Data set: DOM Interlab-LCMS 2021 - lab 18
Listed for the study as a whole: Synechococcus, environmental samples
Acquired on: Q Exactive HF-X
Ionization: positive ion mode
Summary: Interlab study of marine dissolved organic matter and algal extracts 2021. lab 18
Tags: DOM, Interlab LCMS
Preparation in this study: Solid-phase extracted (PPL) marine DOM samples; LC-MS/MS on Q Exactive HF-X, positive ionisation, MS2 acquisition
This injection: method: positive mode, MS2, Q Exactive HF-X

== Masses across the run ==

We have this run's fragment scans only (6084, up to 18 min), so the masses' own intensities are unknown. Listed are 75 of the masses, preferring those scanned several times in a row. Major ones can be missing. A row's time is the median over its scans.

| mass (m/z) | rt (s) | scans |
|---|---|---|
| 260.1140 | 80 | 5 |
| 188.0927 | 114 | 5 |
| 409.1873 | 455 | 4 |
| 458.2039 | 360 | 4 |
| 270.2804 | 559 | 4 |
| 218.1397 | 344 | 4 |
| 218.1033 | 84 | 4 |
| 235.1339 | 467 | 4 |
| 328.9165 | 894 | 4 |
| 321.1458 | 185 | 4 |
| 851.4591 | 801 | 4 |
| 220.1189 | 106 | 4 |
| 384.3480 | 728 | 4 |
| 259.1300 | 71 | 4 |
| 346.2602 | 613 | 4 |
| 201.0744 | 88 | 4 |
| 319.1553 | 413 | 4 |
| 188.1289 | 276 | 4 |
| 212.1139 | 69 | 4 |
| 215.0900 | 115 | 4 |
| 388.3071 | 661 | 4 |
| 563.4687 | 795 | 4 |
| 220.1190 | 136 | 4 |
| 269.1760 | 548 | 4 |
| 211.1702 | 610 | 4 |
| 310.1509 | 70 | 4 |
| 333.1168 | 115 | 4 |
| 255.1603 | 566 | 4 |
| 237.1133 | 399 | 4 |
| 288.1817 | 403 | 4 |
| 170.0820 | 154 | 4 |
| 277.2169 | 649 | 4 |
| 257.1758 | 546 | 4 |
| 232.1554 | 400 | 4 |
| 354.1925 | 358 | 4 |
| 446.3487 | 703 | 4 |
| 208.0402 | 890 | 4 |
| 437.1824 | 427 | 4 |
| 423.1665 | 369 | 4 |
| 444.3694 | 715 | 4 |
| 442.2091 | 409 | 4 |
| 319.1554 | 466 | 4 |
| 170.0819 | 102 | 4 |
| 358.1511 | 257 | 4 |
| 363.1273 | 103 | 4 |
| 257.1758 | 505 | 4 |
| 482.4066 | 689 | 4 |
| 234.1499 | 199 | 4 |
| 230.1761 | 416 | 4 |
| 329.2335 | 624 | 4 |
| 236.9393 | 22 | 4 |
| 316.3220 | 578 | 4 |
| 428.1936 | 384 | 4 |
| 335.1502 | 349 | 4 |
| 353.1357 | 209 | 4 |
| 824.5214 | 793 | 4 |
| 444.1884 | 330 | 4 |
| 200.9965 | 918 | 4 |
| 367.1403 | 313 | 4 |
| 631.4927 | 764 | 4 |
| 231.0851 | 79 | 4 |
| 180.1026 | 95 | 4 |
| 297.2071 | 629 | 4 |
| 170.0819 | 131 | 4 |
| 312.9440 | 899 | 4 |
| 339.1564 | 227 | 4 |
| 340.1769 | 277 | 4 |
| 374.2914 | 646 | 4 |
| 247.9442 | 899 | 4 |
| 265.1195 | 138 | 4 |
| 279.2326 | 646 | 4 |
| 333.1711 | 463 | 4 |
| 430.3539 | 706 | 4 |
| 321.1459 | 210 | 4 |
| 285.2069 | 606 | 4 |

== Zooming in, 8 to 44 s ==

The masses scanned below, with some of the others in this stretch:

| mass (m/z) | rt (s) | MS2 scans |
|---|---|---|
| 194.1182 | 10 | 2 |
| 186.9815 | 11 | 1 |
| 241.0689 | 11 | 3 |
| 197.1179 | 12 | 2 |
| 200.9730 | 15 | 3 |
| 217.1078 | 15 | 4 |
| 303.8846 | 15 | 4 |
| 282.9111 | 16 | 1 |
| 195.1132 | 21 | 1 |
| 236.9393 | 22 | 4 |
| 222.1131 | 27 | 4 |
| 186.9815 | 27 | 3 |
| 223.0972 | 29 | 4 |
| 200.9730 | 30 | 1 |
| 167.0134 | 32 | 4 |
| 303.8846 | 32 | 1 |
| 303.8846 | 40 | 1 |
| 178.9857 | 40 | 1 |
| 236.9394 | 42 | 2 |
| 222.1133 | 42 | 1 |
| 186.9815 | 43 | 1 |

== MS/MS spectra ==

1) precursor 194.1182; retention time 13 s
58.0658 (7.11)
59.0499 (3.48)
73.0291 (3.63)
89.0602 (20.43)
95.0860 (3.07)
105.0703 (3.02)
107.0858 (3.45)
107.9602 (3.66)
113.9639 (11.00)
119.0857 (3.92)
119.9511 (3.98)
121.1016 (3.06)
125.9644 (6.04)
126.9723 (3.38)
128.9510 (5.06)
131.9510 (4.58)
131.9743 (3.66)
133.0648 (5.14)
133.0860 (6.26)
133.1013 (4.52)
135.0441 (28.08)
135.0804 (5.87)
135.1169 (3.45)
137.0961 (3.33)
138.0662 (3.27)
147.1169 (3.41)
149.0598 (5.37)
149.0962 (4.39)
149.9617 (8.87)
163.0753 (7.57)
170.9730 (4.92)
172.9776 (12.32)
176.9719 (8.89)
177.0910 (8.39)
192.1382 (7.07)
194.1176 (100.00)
Ion C11H16NO2+, likely [M+H]+ of C11H15NO2; structure open.
Peak formulas, by exact mass: 58.0658 C3H8N+ (C8H8O2 lost) | 59.0499 C3H7O+ (C8H9NO lost) | 73.0291 C3H5O2+ (C8H11N lost) | 95.0860 C7H11+ (C4H5NO2 lost) | 105.0703 C8H9+ (C3H7NO2 lost) | 107.0858 C8H11+ (C3H5NO2 lost) | 119.0857 C9H11+ (C2H5NO2 lost) | 121.1016 C9H13+ (C2H3NO2 lost) | 133.0648 C9H9O+ (C2H7NO lost) | 133.1013 C10H13+ (CH3NO2 lost) | 135.0441 C8H7O2+ (C3H9N lost) | 135.0804 C9H11O+ (C2H5NO lost) | 135.1169 C10H15+ (CHNO2 lost) | 137.0961 C9H13O+ (C2H3NO lost) | 149.0598 C9H9O2+ (C2H7N lost) | 149.0962 C10H13O+ (CH3NO lost) | 163.0753 C10H11O2+ (CH5N lost) | 177.0910 C11H13O2+ (NH3 lost) | 194.1176 C11H16NO2+ precursor
Candidates for C11H15NO2 [M+H]+, with the chance of each: 3,4-Methylenedioxy-N-methylamphetamine (MDMA), CNC(C)Cc1ccc2c(c1)OCO2: 24% | 1,3-Benzodioxolylbutanamine, CCC(N)Cc1ccc2c(c1)OCO2: 8% | CNC(C)Cc1cccc(C(=O)O)c1 (in silico): 4% | something else: 64%

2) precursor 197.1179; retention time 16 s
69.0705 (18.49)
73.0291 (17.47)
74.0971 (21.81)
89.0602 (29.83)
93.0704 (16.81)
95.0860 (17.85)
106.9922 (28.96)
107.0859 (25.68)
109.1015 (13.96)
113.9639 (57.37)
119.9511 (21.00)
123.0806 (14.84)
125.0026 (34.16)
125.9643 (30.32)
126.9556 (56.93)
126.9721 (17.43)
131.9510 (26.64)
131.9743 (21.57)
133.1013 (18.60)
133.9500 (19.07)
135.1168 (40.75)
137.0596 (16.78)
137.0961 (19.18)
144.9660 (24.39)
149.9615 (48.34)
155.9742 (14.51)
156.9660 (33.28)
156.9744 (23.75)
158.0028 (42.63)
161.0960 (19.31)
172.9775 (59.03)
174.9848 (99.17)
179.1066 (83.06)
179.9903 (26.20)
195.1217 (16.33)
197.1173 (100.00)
Ion C11H17O3+, likely [M+H]+ of C11H16O3; structure open. Much of the strong signal is not assigned to this ion.

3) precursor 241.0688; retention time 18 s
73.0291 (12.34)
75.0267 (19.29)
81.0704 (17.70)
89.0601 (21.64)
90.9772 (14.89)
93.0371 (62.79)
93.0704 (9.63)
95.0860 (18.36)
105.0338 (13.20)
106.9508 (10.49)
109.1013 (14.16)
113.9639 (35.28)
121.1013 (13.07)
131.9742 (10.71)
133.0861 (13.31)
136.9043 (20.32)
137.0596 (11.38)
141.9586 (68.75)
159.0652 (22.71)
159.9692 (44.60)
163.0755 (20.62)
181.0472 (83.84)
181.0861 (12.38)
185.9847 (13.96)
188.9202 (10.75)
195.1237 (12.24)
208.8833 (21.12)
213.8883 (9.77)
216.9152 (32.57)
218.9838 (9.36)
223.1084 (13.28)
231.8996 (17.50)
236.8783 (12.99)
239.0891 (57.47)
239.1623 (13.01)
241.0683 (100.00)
Ion C9H14NaO6+, likely [M+Na]+ of C9H14O6; structure open.

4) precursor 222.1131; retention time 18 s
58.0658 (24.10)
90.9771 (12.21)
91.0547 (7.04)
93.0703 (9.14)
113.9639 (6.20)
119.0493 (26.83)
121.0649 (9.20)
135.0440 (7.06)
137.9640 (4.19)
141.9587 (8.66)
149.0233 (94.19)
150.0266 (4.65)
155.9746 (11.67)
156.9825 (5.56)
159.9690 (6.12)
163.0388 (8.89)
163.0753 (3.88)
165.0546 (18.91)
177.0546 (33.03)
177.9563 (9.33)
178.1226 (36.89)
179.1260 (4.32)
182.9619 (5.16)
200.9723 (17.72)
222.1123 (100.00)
Composition C12H16NO3+; not identified further.
Peak formulas, by exact mass: 58.0658 C3H8N+ (C9H8O3 lost) | 91.0547 C7H7+ (C5H9NO3 lost) | 93.0703 C7H9+ (C5H7NO3 lost) | 119.0493 C8H7O+ (C4H9NO2 lost) | 121.0649 C8H9O+ (C4H7NO2 lost) | 135.0440 C8H7O2+ (C4H9NO lost) | 149.0233 C8H5O3+ (C4H11N lost) | 163.0388 C9H7O3+ (C3H9N lost) | 163.0753 C10H11O2+ (C2H5NO lost) | 165.0546 C9H9O3+ (C3H7N lost) | 177.0546 C10H9O3+ (C2H7N lost) | 178.1226 C11H16NO+ (CO2 lost) | 222.1123 C12H16NO3+ precursor
Candidates for C12H16NO3 [M]+, with the chance of each: C[N+](C)(C)CC(=O)c1ccc(C(=O)O)cc1 (in silico): 10% | [2-(1,3-benzodioxol-5-yl)-2-oxoethyl]-trimethylazanium, C[N+](C)(C)CC(=O)c1ccc2c(c1)OCO2: 3% | something else: 87%

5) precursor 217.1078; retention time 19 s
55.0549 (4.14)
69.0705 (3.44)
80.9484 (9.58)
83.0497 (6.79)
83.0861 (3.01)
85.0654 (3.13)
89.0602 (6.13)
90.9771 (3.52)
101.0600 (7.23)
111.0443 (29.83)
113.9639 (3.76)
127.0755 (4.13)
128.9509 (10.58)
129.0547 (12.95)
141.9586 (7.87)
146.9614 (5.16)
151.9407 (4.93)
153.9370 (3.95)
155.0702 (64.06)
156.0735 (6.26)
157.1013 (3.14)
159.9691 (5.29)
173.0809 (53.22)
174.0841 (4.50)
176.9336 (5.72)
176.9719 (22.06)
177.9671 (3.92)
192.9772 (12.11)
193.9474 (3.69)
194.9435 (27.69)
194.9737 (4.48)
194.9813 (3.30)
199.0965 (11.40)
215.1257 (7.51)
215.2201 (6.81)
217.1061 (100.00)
Candidate ion formulas, none certain: C10H17O5+, score 0.84. If right, neutral C10H16O5, [M+H]+. Under C10H17O5+: assigned ions: 199.0965 C10H15O4+, 173.0809 C8H13O4+, 155.0702 C8H11O3+, 129.0547 C6H9O3+, 127.0755 C7H11O2+, 111.0443 C6H7O2+, 101.0600 C5H9O2+, 89.0602 C4H9O2+, 85.0654 C5H9O+, 83.0861 C6H11+, 83.0497 C5H7O+, 69.0705 C5H9+, 55.0549 C4H7+. Precursor loses H2O to 199.0965.

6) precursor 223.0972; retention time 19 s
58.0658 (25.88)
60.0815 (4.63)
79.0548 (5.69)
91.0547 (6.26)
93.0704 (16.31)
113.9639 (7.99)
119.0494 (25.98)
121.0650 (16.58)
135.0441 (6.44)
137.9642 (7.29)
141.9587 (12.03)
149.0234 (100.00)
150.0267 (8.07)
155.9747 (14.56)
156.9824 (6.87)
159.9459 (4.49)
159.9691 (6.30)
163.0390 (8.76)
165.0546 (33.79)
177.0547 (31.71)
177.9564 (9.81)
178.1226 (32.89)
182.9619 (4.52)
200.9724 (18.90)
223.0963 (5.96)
Ion C12H15O4+, likely [M+H]+ of C12H14O4; structure open.
Peak formulas, by exact mass: 79.0548 C6H7+ (C6H8O4 lost) | 91.0547 C7H7+ (C5H8O4 lost) | 93.0704 C7H9+ (C5H6O4 lost) | 119.0494 C8H7O+ (C4H8O3 lost) | 121.0650 C8H9O+ (C4H6O3 lost) | 135.0441 C8H7O2+ (C4H8O2 lost) | 149.0234 C8H5O3+ (C4H10O lost) | 163.0390 C9H7O3+ (C3H8O lost) | 165.0546 C9H9O3+ (C3H6O lost) | 177.0547 C10H9O3+ (C2H6O lost) | 223.0963 C12H15O4+ precursor

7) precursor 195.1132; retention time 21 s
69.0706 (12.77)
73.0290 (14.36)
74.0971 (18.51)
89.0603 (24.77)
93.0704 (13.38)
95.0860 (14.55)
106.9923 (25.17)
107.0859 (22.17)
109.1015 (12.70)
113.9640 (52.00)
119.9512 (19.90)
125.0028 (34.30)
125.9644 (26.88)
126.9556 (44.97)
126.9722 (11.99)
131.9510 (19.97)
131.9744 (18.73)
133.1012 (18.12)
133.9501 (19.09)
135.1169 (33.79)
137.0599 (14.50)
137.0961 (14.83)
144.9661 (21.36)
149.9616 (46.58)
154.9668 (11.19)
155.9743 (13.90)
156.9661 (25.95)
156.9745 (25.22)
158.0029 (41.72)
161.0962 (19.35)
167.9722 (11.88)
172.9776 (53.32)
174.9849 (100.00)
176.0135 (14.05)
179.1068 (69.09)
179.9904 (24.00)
Best ion formula, uncertain: C10H15N2O2+. Much of the strong signal is not assigned to this ion.

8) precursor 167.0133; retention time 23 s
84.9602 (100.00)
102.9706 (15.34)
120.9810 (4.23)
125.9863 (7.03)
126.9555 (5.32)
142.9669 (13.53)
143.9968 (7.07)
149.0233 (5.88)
Likely inorganic or metal-containing ion.

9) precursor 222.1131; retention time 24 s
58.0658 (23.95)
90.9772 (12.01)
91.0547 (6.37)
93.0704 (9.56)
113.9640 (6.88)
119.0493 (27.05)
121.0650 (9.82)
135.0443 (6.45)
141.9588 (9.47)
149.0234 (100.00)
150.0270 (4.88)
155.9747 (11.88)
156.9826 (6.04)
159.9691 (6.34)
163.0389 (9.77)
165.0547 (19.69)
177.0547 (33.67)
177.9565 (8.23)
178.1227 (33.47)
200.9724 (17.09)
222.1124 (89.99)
Composition C12H16NO3+; not identified further.
Peak formulas, by exact mass: 58.0658 C3H8N+ (C9H8O3 lost) | 91.0547 C7H7+ (C5H9NO3 lost) | 93.0704 C7H9+ (C5H7NO3 lost) | 119.0493 C8H7O+ (C4H9NO2 lost) | 121.0650 C8H9O+ (C4H7NO2 lost) | 135.0443 C8H7O2+ (C4H9NO lost) | 149.0234 C8H5O3+ (C4H11N lost) | 163.0389 C9H7O3+ (C3H9N lost) | 165.0547 C9H9O3+ (C3H7N lost) | 177.0547 C10H9O3+ (C2H7N lost) | 178.1227 C11H16NO+ (CO2 lost) | 222.1124 C12H16NO3+ precursor
Candidates for C12H16NO3 [M]+, with the chance of each: C[N+](C)(C)CC(=O)c1ccc(C(=O)O)cc1 (in silico): 10% | [2-(1,3-benzodioxol-5-yl)-2-oxoethyl]-trimethylazanium, C[N+](C)(C)CC(=O)c1ccc2c(c1)OCO2: 3% | something else: 87%

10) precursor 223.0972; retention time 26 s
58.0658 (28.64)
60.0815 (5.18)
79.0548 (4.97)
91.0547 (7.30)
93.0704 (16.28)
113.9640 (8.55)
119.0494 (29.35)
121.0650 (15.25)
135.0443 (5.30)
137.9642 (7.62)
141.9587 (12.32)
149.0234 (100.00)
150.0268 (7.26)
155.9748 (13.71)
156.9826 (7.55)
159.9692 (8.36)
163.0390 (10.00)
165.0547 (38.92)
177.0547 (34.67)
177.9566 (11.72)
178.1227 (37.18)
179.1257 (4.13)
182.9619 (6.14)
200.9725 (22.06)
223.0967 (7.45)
Ion C12H15O4+, likely [M+H]+ of C12H14O4; structure open.
Peak formulas, by exact mass: 79.0548 C6H7+ (C6H8O4 lost) | 91.0547 C7H7+ (C5H8O4 lost) | 93.0704 C7H9+ (C5H6O4 lost) | 119.0494 C8H7O+ (C4H8O3 lost) | 121.0650 C8H9O+ (C4H6O3 lost) | 135.0443 C8H7O2+ (C4H8O2 lost) | 149.0234 C8H5O3+ (C4H10O lost) | 163.0390 C9H7O3+ (C3H8O lost) | 165.0547 C9H9O3+ (C3H6O lost) | 177.0547 C10H9O3+ (C2H6O lost) | 223.0967 C12H15O4+ precursor

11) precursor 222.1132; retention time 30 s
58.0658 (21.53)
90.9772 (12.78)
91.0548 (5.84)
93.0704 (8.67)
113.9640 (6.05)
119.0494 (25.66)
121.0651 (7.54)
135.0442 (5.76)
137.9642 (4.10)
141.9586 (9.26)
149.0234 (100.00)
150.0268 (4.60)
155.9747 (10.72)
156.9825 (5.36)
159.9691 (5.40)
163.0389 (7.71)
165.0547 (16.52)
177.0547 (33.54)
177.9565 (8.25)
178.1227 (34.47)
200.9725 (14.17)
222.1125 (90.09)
Composition C12H16NO3+; not identified further.
Peak formulas, by exact mass: 58.0658 C3H8N+ (C9H8O3 lost) | 91.0548 C7H7+ (C5H9NO3 lost) | 93.0704 C7H9+ (C5H7NO3 lost) | 119.0494 C8H7O+ (C4H9NO2 lost) | 121.0651 C8H9O+ (C4H7NO2 lost) | 135.0442 C8H7O2+ (C4H9NO lost) | 149.0234 C8H5O3+ (C4H11N lost) | 163.0389 C9H7O3+ (C3H9N lost) | 165.0547 C9H9O3+ (C3H7N lost) | 177.0547 C10H9O3+ (C2H7N lost) | 178.1227 C11H16NO+ (CO2 lost) | 222.1125 C12H16NO3+ precursor
Candidates for C12H16NO3 [M]+, with the chance of each: C[N+](C)(C)CC(=O)c1ccc(C(=O)O)cc1 (in silico): 10% | [2-(1,3-benzodioxol-5-yl)-2-oxoethyl]-trimethylazanium, C[N+](C)(C)CC(=O)c1ccc2c(c1)OCO2: 3% | something else: 87%

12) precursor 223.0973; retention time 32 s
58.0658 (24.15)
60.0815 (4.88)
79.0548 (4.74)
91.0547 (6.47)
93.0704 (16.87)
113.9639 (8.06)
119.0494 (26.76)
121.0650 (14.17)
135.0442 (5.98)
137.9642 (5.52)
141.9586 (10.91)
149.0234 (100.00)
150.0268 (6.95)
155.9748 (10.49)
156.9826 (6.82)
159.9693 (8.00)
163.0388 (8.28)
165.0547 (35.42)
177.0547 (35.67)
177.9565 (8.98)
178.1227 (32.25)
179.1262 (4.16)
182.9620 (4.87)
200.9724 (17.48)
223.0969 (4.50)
Ion C12H15O4+, likely [M+H]+ of C12H14O4; structure open.
Peak formulas, by exact mass: 79.0548 C6H7+ (C6H8O4 lost) | 91.0547 C7H7+ (C5H8O4 lost) | 93.0704 C7H9+ (C5H6O4 lost) | 119.0494 C8H7O+ (C4H8O3 lost) | 121.0650 C8H9O+ (C4H6O3 lost) | 135.0442 C8H7O2+ (C4H8O2 lost) | 149.0234 C8H5O3+ (C4H10O lost) | 163.0388 C9H7O3+ (C3H8O lost) | 165.0547 C9H9O3+ (C3H6O lost) | 177.0547 C10H9O3+ (C2H6O lost) | 223.0969 C12H15O4+ precursor

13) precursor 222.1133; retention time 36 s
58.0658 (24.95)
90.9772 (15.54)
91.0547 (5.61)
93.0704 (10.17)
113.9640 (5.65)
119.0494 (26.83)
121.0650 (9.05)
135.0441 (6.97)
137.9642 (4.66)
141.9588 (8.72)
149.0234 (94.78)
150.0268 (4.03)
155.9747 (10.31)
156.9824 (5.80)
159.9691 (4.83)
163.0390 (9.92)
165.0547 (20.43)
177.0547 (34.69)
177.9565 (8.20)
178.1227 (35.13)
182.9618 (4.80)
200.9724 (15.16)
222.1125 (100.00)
Composition C12H16NO3+; not identified further.
Peak formulas, by exact mass: 58.0658 C3H8N+ (C9H8O3 lost) | 91.0547 C7H7+ (C5H9NO3 lost) | 93.0704 C7H9+ (C5H7NO3 lost) | 119.0494 C8H7O+ (C4H9NO2 lost) | 121.0650 C8H9O+ (C4H7NO2 lost) | 135.0441 C8H7O2+ (C4H9NO lost) | 149.0234 C8H5O3+ (C4H11N lost) | 163.0390 C9H7O3+ (C3H9N lost) | 165.0547 C9H9O3+ (C3H7N lost) | 177.0547 C10H9O3+ (C2H7N lost) | 178.1227 C11H16NO+ (CO2 lost) | 222.1125 C12H16NO3+ precursor
Candidates for C12H16NO3 [M]+, with the chance of each: C[N+](C)(C)CC(=O)c1ccc(C(=O)O)cc1 (in silico): 10% | [2-(1,3-benzodioxol-5-yl)-2-oxoethyl]-trimethylazanium, C[N+](C)(C)CC(=O)c1ccc2c(c1)OCO2: 3% | something else: 87%

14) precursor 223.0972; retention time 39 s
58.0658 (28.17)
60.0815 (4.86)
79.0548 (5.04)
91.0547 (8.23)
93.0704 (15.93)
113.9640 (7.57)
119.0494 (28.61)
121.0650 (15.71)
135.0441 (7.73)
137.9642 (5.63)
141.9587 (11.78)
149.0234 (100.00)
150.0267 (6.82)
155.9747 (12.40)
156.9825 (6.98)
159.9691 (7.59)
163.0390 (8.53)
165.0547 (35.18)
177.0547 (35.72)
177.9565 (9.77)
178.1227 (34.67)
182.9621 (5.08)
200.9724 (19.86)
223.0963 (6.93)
Ion C12H15O4+, likely [M+H]+ of C12H14O4; structure open.
Peak formulas, by exact mass: 79.0548 C6H7+ (C6H8O4 lost) | 91.0547 C7H7+ (C5H8O4 lost) | 93.0704 C7H9+ (C5H6O4 lost) | 119.0494 C8H7O+ (C4H8O3 lost) | 121.0650 C8H9O+ (C4H6O3 lost) | 135.0441 C8H7O2+ (C4H8O2 lost) | 149.0234 C8H5O3+ (C4H10O lost) | 163.0390 C9H7O3+ (C3H8O lost) | 165.0547 C9H9O3+ (C3H6O lost) | 177.0547 C10H9O3+ (C2H6O lost) | 223.0963 C12H15O4+ precursor

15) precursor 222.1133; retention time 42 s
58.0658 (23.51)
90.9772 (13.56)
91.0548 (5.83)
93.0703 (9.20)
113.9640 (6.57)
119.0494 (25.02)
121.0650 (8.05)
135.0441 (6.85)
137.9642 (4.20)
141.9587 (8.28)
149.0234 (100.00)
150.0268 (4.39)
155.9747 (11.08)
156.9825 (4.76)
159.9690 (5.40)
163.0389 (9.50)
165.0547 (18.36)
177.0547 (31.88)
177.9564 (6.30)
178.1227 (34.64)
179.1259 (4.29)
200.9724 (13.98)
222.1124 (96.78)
Composition C12H16NO3+; not identified further.
Peak formulas, by exact mass: 58.0658 C3H8N+ (C9H8O3 lost) | 91.0548 C7H7+ (C5H9NO3 lost) | 93.0703 C7H9+ (C5H7NO3 lost) | 119.0494 C8H7O+ (C4H9NO2 lost) | 121.0650 C8H9O+ (C4H7NO2 lost) | 135.0441 C8H7O2+ (C4H9NO lost) | 149.0234 C8H5O3+ (C4H11N lost) | 163.0389 C9H7O3+ (C3H9N lost) | 165.0547 C9H9O3+ (C3H7N lost) | 177.0547 C10H9O3+ (C2H7N lost) | 178.1227 C11H16NO+ (CO2 lost) | 222.1124 C12H16NO3+ precursor
Candidates for C12H16NO3 [M]+, with the chance of each: C[N+](C)(C)CC(=O)c1ccc(C(=O)O)cc1 (in silico): 10% | [2-(1,3-benzodioxol-5-yl)-2-oxoethyl]-trimethylazanium, C[N+](C)(C)CC(=O)c1ccc2c(c1)OCO2: 3% | something else: 87%

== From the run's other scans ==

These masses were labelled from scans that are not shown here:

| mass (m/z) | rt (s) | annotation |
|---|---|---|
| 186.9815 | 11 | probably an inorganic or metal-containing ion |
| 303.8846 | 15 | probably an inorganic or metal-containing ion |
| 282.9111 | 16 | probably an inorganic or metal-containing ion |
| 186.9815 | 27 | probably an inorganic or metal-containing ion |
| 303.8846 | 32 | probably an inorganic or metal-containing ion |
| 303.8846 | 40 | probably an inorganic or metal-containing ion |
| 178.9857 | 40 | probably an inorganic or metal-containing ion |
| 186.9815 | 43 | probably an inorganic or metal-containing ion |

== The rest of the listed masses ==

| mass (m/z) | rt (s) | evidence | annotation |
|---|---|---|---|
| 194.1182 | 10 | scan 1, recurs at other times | probably C11H15NO2 [M+H]+ (perhaps background, or a peak's tail) |
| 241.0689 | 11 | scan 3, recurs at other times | probably C9H14O6 [M+Na]+ (perhaps background, or a peak's tail) |
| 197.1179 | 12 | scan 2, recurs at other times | probably C11H16O3 [M+H]+ (the spectrum may be mixed) (perhaps background, or a peak's tail) |
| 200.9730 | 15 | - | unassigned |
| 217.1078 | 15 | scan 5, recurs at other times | unassigned (perhaps background, or a peak's tail) |
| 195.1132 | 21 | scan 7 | tentatively C10H15N2O2+ (the spectrum may be mixed) |
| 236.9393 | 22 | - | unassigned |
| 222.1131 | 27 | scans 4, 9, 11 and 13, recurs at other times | C12H16NO3+ (perhaps background, or a peak's tail) |
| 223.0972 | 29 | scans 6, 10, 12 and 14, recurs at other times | probably C12H14O4 [M+H]+ (perhaps background, or a peak's tail) |
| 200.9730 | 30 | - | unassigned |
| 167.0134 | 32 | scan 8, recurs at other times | probably an inorganic or metal-containing ion (perhaps background, or a peak's tail) |
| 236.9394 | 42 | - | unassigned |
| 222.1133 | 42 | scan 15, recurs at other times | C12H16NO3+ (perhaps background, or a peak's tail) |